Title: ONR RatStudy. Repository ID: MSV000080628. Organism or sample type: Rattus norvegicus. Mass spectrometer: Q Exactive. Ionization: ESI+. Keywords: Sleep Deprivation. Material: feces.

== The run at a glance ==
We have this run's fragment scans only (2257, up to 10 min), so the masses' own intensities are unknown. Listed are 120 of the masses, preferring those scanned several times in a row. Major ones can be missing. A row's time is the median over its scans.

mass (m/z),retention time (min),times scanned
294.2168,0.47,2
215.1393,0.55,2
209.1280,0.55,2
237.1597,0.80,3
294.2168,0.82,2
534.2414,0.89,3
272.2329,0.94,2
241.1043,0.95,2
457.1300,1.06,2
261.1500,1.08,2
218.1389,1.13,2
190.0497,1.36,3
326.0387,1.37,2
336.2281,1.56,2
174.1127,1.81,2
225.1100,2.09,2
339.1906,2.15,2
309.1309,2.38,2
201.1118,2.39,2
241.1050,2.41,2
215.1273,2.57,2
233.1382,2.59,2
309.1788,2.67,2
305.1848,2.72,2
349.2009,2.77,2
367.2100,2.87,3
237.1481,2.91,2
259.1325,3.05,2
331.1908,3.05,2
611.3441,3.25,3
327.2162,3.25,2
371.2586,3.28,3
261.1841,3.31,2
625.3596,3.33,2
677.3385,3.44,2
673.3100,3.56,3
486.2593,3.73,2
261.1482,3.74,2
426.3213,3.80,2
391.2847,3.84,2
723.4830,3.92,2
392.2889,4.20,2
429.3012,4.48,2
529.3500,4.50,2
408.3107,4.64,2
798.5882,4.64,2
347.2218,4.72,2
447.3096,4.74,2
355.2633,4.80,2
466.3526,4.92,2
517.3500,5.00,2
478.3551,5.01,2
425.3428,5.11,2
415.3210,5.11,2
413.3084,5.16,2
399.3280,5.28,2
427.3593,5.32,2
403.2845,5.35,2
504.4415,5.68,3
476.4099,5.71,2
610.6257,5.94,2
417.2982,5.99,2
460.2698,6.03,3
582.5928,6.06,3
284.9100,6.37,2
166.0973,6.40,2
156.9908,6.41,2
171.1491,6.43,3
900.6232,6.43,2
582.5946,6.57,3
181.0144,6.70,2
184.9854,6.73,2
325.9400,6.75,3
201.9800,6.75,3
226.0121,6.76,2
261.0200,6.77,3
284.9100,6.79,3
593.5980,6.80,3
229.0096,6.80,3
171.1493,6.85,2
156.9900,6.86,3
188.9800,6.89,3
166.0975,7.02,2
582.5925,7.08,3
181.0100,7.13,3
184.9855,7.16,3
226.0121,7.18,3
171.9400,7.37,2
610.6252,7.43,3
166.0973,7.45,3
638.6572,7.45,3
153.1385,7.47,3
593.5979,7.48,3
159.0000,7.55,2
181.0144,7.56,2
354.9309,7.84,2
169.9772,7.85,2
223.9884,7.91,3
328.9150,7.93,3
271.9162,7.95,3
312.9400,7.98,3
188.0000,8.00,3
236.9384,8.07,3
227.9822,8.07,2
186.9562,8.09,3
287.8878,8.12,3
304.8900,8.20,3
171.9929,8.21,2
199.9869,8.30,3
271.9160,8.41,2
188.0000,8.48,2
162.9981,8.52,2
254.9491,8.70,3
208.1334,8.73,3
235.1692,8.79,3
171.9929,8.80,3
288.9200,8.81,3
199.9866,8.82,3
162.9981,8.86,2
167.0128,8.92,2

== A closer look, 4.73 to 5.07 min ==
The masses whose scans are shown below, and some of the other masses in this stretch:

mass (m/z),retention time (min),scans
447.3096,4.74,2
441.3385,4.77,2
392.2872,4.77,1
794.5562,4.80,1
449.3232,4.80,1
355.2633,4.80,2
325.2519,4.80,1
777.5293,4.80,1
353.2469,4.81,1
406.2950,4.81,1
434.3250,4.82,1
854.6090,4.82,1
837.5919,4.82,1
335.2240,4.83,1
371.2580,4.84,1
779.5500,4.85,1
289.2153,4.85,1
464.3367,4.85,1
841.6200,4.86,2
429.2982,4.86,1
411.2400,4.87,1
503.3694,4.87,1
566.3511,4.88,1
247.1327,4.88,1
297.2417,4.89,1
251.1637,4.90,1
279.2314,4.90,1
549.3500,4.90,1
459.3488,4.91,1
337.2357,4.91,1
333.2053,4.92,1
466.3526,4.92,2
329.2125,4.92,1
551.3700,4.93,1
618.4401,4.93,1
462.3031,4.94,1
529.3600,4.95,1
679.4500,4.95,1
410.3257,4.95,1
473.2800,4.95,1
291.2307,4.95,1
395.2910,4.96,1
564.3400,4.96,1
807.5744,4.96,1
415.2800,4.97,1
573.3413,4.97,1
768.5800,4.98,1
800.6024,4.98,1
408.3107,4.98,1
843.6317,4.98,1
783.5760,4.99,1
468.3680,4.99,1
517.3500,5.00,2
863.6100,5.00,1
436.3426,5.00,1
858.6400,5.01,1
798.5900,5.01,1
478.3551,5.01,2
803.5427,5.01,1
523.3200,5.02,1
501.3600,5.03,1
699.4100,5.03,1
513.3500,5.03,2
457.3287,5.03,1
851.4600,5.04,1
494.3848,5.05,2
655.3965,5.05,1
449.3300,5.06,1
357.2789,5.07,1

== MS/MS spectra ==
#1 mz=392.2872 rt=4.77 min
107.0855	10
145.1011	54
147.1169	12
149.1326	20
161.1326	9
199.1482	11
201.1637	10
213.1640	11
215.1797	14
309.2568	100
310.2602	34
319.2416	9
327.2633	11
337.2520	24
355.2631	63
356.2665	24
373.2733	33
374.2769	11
[M+H]+ of C24H38O4; probably 12-Ketolithocholic acid, CC(CCC(=O)O)C1CCC2C3CCC4CC(O)CCC4(C)C3CC(=O)C12C or a near isomer. Confidence 0.78. Class: Steroids and steroid derivatives. What was isolated is the M+1 isotope of that ion.

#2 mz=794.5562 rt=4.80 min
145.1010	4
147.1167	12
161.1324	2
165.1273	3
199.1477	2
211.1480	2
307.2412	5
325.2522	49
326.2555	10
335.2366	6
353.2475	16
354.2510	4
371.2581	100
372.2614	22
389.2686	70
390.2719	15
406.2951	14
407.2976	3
[2M+NH4]+ of C24H36O4; best candidate, uncertain: 3,12-Diketocholanic acid, CC(CCC(=O)O)C1CCC2C3CCC4CC(=O)CCC4(C)C3CC(=O)C12C. Confidence 0.60. Class: Steroids and steroid derivatives. This ion alone may not settle the call.

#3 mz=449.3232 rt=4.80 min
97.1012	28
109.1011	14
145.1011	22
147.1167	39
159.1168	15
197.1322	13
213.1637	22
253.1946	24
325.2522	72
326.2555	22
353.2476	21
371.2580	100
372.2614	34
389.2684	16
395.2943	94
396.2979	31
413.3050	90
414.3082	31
Assigned product ions: 413.3050 C27H41O3+, 395.2943 C27H39O2+, 371.2580 C24H35O3+, 147.1167 C11H15+. Ion C27H45O5+, likely [M+H]+ of C27H44O5; structure open. Confidence 0.70. Class: Steroids and steroid derivatives.

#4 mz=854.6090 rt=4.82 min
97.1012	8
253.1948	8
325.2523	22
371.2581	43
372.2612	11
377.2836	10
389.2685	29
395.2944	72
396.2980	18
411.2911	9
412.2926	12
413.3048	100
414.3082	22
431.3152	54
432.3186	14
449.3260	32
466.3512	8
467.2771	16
Ion formula probably C51H84NO9+. This ion alone may not settle the call. Confidence 0.51.

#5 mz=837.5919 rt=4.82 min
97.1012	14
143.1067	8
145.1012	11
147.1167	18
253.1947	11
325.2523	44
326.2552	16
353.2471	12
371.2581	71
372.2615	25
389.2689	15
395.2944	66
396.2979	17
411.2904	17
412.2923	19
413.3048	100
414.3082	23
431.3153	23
Ion formula probably C51H81O9+. Confidence 0.70.

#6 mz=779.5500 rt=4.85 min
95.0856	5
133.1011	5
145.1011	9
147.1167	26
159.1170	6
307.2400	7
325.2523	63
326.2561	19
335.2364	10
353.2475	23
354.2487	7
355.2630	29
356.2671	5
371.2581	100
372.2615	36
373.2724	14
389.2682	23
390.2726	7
Low-mass fragments fit 159.1170 C12H15+, 147.1167 C11H15+, 145.1011 C11H13+.

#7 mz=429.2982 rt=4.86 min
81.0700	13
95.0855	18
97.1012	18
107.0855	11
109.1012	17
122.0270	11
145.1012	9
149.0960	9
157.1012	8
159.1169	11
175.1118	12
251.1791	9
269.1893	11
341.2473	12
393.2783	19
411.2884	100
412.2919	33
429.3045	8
Neutral losses: H2O to 411.2884, 2 H2O to 393.2783. Fragments: 411.2884 C27H39O3+, 393.2783 C27H37O2+, 97.1012 C7H13+, 95.0855 C7H11+. Ion formula probably C27H41O4+. Confidence 0.55.

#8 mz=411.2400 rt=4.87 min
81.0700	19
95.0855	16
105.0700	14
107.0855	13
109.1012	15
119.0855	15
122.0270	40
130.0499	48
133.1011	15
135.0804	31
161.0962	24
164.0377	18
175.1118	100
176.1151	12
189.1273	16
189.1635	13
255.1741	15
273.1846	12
Low-mass fragments fit 133.1011 C10H13+, 130.0499 C5H8NO3+, 109.1012 C8H13+, 95.0855 C7H11+, 81.0700 C6H9+.

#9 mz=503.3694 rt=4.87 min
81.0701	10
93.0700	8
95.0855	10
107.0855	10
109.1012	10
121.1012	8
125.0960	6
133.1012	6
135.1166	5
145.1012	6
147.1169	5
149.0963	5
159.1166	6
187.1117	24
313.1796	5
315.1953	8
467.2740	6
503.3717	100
Ion formula probably C31H51O5+. A better scan would help confirm this. Confidence 0.90.

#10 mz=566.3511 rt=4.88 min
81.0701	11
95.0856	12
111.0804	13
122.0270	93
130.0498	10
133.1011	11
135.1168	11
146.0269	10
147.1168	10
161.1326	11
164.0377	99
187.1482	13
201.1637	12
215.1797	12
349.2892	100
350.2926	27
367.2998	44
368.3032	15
Ion C31H52NO6S+, likely [M+H]+ of C31H51NO6S; structure open. Confidence 0.81.
Structure candidates for C31H51NO6S [M+H]+, most likely first: 11% CCC1C(O)C2C3CCC(C(C)CCC(=O)SCC(NC(C)=O)C(=O)O)C3(C)CCC2C2(C)CCC(O)CC12 (in silico); 5% CC(=O)NC(CSCCC(=O)CCC(C)C1CCC2C3C(O)CC4CC(O)CCC4(C)C3CCC12C)C(=O)O (in silico); 84% other

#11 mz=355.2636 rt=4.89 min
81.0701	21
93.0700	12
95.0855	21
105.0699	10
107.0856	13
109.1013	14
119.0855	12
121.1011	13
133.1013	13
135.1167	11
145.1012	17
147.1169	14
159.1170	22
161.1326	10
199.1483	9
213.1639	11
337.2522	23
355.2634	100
Ion formula C24H35O2+; adduct and structure open. Confidence 1.00. Class: Steroids and steroid derivatives.

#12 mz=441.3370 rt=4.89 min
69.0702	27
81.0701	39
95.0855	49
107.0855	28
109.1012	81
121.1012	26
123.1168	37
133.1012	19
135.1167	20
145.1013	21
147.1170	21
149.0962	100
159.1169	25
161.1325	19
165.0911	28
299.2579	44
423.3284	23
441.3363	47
Ion formula C29H45O3+; adduct and structure open. Confidence 0.96.

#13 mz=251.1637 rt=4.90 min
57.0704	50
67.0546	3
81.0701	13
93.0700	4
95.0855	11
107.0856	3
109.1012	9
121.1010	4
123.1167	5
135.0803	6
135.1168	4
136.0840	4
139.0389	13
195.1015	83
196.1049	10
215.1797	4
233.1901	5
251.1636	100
Ion C15H23O3+, likely [M+H]+ of C15H22O3; structure open. Confidence 0.98.
Structure candidates for C15H22O3 [M+H]+, most likely first: 15% 3,5-Di-Tert-Butyl-4-Hydroxybenzoic Acid, CC(C)(C)c1cc(C(=O)O)cc(C(C)(C)C)c1O; 85% other

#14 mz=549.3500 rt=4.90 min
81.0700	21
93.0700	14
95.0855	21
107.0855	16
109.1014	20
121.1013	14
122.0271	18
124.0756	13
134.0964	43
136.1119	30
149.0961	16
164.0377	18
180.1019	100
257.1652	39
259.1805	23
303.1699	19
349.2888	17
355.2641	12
Low-mass fragments fit 136.1119 C9H14N+, 134.0964 C9H12N+, 109.1014 C8H13+, 95.0855 C7H11+, 81.0700 C6H9+.

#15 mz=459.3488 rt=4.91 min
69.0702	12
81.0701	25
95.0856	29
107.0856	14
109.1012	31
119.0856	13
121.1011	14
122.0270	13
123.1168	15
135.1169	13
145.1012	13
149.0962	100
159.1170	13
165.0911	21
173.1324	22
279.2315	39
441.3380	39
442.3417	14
Neutral losses: H2O to 441.3380. Ion formula probably C29H47O4+. Confidence 0.52.

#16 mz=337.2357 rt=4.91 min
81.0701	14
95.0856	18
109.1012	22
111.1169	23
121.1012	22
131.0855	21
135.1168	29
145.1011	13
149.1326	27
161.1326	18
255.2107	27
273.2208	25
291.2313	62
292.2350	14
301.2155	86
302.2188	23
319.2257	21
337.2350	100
Assigned product ions: 301.2155 C20H29O2+, 291.2313 C19H31O2+, 273.2208 C19H29O+, 255.2107 C19H27+, 149.1326 C11H17+, 135.1168 C10H15+. Ion C20H33O4+, likely [M+H]+ of C20H32O4; structure open. Confidence 0.84. Class: Prenol lipids.

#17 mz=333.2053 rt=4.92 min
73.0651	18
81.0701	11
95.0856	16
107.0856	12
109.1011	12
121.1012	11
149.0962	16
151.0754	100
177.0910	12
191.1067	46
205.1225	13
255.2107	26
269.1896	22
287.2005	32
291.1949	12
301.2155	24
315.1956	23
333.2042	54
Ion formula C20H29O4+; adduct and structure open. Confidence 1.00.

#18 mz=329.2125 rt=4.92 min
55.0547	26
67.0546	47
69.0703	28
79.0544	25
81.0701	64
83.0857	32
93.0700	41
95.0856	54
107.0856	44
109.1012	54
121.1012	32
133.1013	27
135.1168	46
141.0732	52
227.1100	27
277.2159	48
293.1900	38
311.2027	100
Neutral losses: H2O to 311.2027, 2 H2O to 293.1900. Ion formula probably C21H29O3+. A better scan would help confirm this. Confidence 0.76.

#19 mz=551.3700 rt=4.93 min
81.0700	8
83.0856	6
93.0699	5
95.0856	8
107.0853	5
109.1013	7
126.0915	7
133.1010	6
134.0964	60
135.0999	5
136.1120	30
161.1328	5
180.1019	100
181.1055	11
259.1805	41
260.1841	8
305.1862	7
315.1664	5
Low-mass fragments fit 136.1120 C9H14N+, 134.0964 C9H12N+, 109.1013 C8H13+, 95.0856 C7H11+, 81.0700 C6H9+. Ranked ion formulas (unconfirmed): C30H51N2O7+, score 0.34.

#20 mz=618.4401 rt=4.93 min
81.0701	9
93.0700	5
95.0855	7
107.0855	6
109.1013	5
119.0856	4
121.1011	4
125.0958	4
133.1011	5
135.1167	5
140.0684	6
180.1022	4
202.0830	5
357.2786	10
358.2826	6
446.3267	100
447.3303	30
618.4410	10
Low-mass fragments fit 109.1013 C8H13+, 107.0855 C8H11+, 95.0855 C7H11+, 93.0700 C7H9+, 81.0701 C6H9+. Ranked ion formulas (unconfirmed): C36H60NO7+, score 0.09.

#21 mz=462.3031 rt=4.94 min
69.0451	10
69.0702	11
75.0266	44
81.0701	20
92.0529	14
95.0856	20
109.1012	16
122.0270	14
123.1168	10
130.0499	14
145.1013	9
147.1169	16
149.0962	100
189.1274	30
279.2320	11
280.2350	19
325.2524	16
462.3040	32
Ion C27H44NO3S+, likely [M+H]+ of C27H43NO3S; structure open. A better scan would help confirm this. Confidence 0.76.

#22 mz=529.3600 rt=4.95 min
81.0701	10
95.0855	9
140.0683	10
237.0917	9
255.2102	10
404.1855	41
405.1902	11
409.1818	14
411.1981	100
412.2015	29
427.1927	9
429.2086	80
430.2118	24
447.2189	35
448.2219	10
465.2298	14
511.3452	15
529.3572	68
Low-mass fragments fit 95.0855 C7H11+, 81.0701 C6H9+.

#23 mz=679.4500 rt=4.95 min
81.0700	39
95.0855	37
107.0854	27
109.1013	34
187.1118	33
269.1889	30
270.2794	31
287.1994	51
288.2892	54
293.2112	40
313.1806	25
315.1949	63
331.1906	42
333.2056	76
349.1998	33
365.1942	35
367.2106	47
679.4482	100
Low-mass fragments fit 109.1013 C8H13+, 107.0854 C8H11+, 95.0855 C7H11+, 81.0700 C6H9+.

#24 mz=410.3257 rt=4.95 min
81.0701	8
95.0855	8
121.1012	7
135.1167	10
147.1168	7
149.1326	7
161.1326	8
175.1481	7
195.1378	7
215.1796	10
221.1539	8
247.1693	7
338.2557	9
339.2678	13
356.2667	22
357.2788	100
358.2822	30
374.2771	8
Assigned ions: 357.2788 C24H37O2+, 339.2678 C24H35O+, 215.1796 C16H23+, 135.1167 C10H15+, 95.0855 C7H11+, 81.0701 C6H9+. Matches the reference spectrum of Deoxycholic acid. Formula C24H40O4, ion [M+NH4]+, structure CC(CCC(=O)O)C1CCC2C3CCC4CC(O)CCC4(C)C3CC(O)C12C. Could also be ChenoDeoxyCholic acid (CC(CCC(=O)O)C1CCC2C3C(O)CC4CC(O)CCC4(C)C3CCC12C).

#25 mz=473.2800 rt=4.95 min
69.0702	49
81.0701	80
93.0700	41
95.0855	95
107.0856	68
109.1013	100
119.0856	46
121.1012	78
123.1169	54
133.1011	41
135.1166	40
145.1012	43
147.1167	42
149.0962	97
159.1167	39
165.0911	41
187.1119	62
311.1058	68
Low-mass fragments fit 123.1169 C9H15+, 109.1013 C8H13+, 107.0856 C8H11+, 95.0855 C7H11+, 81.0701 C6H9+. Ranked ion formulas (unconfirmed): C30H37N2O3+, score 0.19.

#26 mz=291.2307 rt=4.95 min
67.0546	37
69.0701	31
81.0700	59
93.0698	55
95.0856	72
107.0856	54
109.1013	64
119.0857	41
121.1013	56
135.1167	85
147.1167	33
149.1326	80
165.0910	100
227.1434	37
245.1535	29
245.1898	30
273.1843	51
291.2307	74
Fragment formulas: 165.0910 C10H13O2+, 149.1326 C11H17+, 135.1167 C10H15+, 95.0856 C7H11+. Ion formula C19H31O2+; adduct and structure open. Confidence 1.00.

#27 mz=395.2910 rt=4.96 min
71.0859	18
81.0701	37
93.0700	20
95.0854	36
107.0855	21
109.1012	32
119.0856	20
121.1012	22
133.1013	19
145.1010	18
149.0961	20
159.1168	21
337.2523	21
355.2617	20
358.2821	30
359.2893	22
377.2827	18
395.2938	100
Ion formula C27H39O2+; adduct and structure open. Confidence 1.00.

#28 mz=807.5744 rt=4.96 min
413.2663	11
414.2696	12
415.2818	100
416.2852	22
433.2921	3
Comes out with scan 24, and the two masses fit one molecule, C24H40O4, as [M+NH4]+ there and [2M+Na]+ here. That would make the ion C48H80NaO8+.

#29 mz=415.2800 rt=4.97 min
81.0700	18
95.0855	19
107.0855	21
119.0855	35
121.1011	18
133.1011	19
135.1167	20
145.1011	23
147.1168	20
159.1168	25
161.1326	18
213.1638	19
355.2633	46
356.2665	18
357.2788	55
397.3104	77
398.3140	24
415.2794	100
Elutes with scan 24, and together they fit one molecule, C24H40O4, as [M+NH4]+ there and [M+Na]+ here. That would make the ion C24H40NaO4+.

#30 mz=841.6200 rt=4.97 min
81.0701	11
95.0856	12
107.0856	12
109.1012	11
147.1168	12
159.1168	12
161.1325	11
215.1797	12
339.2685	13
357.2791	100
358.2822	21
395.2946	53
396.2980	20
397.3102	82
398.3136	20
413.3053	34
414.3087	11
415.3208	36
Low-mass fragments fit 159.1168 C12H15+, 147.1168 C11H15+, 107.0856 C8H11+, 95.0856 C7H11+, 81.0701 C6H9+.

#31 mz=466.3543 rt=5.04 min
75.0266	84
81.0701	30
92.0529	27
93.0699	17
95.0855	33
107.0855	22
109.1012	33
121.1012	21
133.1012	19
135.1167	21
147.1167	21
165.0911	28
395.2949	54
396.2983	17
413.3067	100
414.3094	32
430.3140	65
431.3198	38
Ion C27H48NO5+, likely [M+NH4]+ of C27H44O5; structure open. Confidence 0.92. Class: Steroids and steroid derivatives.
Structure candidates for C27H44O5 [M+NH4]+, most likely first: 11% CC(C)CC1(O)CC(C)C2C1C(=O)C1C3C(O)C(O)C4CC(O)CCC4(C)C3CCC12C; 4% CC(CCC(O)C(C)C(=O)O)C1CCC2C3C(O)C=C4CC(O)CCC4(C)C3CCC12C; 4% C=CCC1C(O)C2C(CC(O)C3(C)C(C(C)CCC(=O)O)CCC23)C2(C)CCC(O)CC12; 81% other

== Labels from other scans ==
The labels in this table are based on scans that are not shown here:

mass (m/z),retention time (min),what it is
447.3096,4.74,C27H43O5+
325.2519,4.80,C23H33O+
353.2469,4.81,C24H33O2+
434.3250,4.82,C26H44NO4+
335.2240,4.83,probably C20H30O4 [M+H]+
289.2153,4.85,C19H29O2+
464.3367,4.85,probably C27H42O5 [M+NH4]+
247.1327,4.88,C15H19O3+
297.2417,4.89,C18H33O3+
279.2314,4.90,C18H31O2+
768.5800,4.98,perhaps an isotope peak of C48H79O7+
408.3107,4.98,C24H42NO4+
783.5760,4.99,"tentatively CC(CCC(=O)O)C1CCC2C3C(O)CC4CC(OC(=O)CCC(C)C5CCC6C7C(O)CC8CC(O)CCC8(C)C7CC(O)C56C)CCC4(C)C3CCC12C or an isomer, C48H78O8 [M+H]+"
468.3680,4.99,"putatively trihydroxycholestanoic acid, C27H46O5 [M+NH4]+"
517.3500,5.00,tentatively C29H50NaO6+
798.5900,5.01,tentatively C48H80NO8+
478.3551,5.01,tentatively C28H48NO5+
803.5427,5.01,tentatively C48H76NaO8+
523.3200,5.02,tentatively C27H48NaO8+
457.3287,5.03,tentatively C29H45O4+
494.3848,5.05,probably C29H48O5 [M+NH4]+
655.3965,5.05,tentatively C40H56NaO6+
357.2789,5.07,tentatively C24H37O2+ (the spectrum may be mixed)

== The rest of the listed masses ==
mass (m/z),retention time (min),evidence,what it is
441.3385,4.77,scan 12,C29H45O3+
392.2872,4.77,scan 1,perhaps an isotope peak of C24H39O4+
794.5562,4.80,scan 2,"tentatively 3,12-Diketocholanic acid, C24H36O4 [2M+NH4]+"
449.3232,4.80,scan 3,probably C27H44O5 [M+H]+
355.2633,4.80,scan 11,C24H35O2+
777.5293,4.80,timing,"probably [2M+H]+ of the molecule that gives 794.5562 (tentatively 3,12-Diketocholanic acid)"
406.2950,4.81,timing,"probably [M+NH4]+ of the molecule that gives 794.5562 (tentatively 3,12-Diketocholanic acid)"
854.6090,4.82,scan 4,tentatively C51H84NO9+
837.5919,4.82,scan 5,tentatively C51H81O9+
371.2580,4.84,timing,"probably [M+H-H2O]+ of the molecule that gives 794.5562 (tentatively 3,12-Diketocholanic acid)"
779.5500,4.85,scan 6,unassigned
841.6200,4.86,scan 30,unassigned
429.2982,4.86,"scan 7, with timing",probably [M+H-H2O]+ of the molecule that gives 464.3367 (C27H42O5)
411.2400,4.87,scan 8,unassigned
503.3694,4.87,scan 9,tentatively C31H51O5+
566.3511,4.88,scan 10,probably C31H51NO6S [M+H]+
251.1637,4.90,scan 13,probably C15H22O3 [M+H]+
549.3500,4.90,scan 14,unassigned
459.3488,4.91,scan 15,tentatively C29H47O4+
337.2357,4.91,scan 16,probably C20H32O4 [M+H]+
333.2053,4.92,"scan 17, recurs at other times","C20H29O4+ (perhaps background, or a peak's tail)"
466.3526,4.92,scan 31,probably C27H44O5 [M+NH4]+
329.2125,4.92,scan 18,tentatively C21H29O3+
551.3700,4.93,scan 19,unassigned
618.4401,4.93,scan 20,unassigned
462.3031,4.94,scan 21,probably C27H43NO3S [M+H]+
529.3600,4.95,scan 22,unassigned
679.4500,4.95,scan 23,unassigned
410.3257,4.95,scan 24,"putatively Deoxycholic acid or an isomer, C24H40O4 [M+NH4]+"
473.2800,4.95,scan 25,unassigned
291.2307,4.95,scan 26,C19H31O2+
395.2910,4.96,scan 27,C27H39O2+
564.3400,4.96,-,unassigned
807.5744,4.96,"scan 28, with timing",probably [2M+Na]+ of the molecule that gives 410.3257 (putatively Deoxycholic acid or an isomer)
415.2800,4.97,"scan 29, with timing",probably [M+Na]+ of the molecule that gives 410.3257 (putatively Deoxycholic acid or an isomer)
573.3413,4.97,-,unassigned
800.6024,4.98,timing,probably [M+NH4]+ of the molecule that gives 783.5760 (C48H78O8)
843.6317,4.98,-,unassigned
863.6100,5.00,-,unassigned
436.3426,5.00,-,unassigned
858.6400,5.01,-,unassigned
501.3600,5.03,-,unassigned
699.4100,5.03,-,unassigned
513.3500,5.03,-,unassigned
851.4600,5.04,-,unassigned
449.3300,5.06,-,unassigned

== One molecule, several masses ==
- At 4.80 min, 4 masses probably come from one molecule, tentatively 3,12-Diketocholanic acid (C24H36O4): 794.5562 [2M+NH4]+, 406.2950 [M+NH4]+, 371.2580 [M+H-H2O]+ and 777.5293 [2M+H]+.
- At 4.85 min, 2 masses probably come from one molecule, C27H42O5: 464.3367 [M+NH4]+ and 429.2982 [M+H-H2O]+.
- At 4.95 min, 3 masses probably come from one molecule, putatively Deoxycholic acid or an isomer (C24H40O4): 410.3257 [M+NH4]+, 415.2800 [M+Na]+ and 807.5744 [2M+Na]+.
- At 4.99 min, 2 masses probably come from one molecule, tentatively CC(CCC(=O)O)C1CCC2C3C(O)CC4CC(OC(=O)CCC(C)C5CCC6C7C(O)CC8CC(O)CCC8(C)C7CC(O)C56C)CCC4(C)C3CCC12C or an isomer (C48H78O8): 783.5760 [M+H]+ and 800.6024 [M+NH4]+.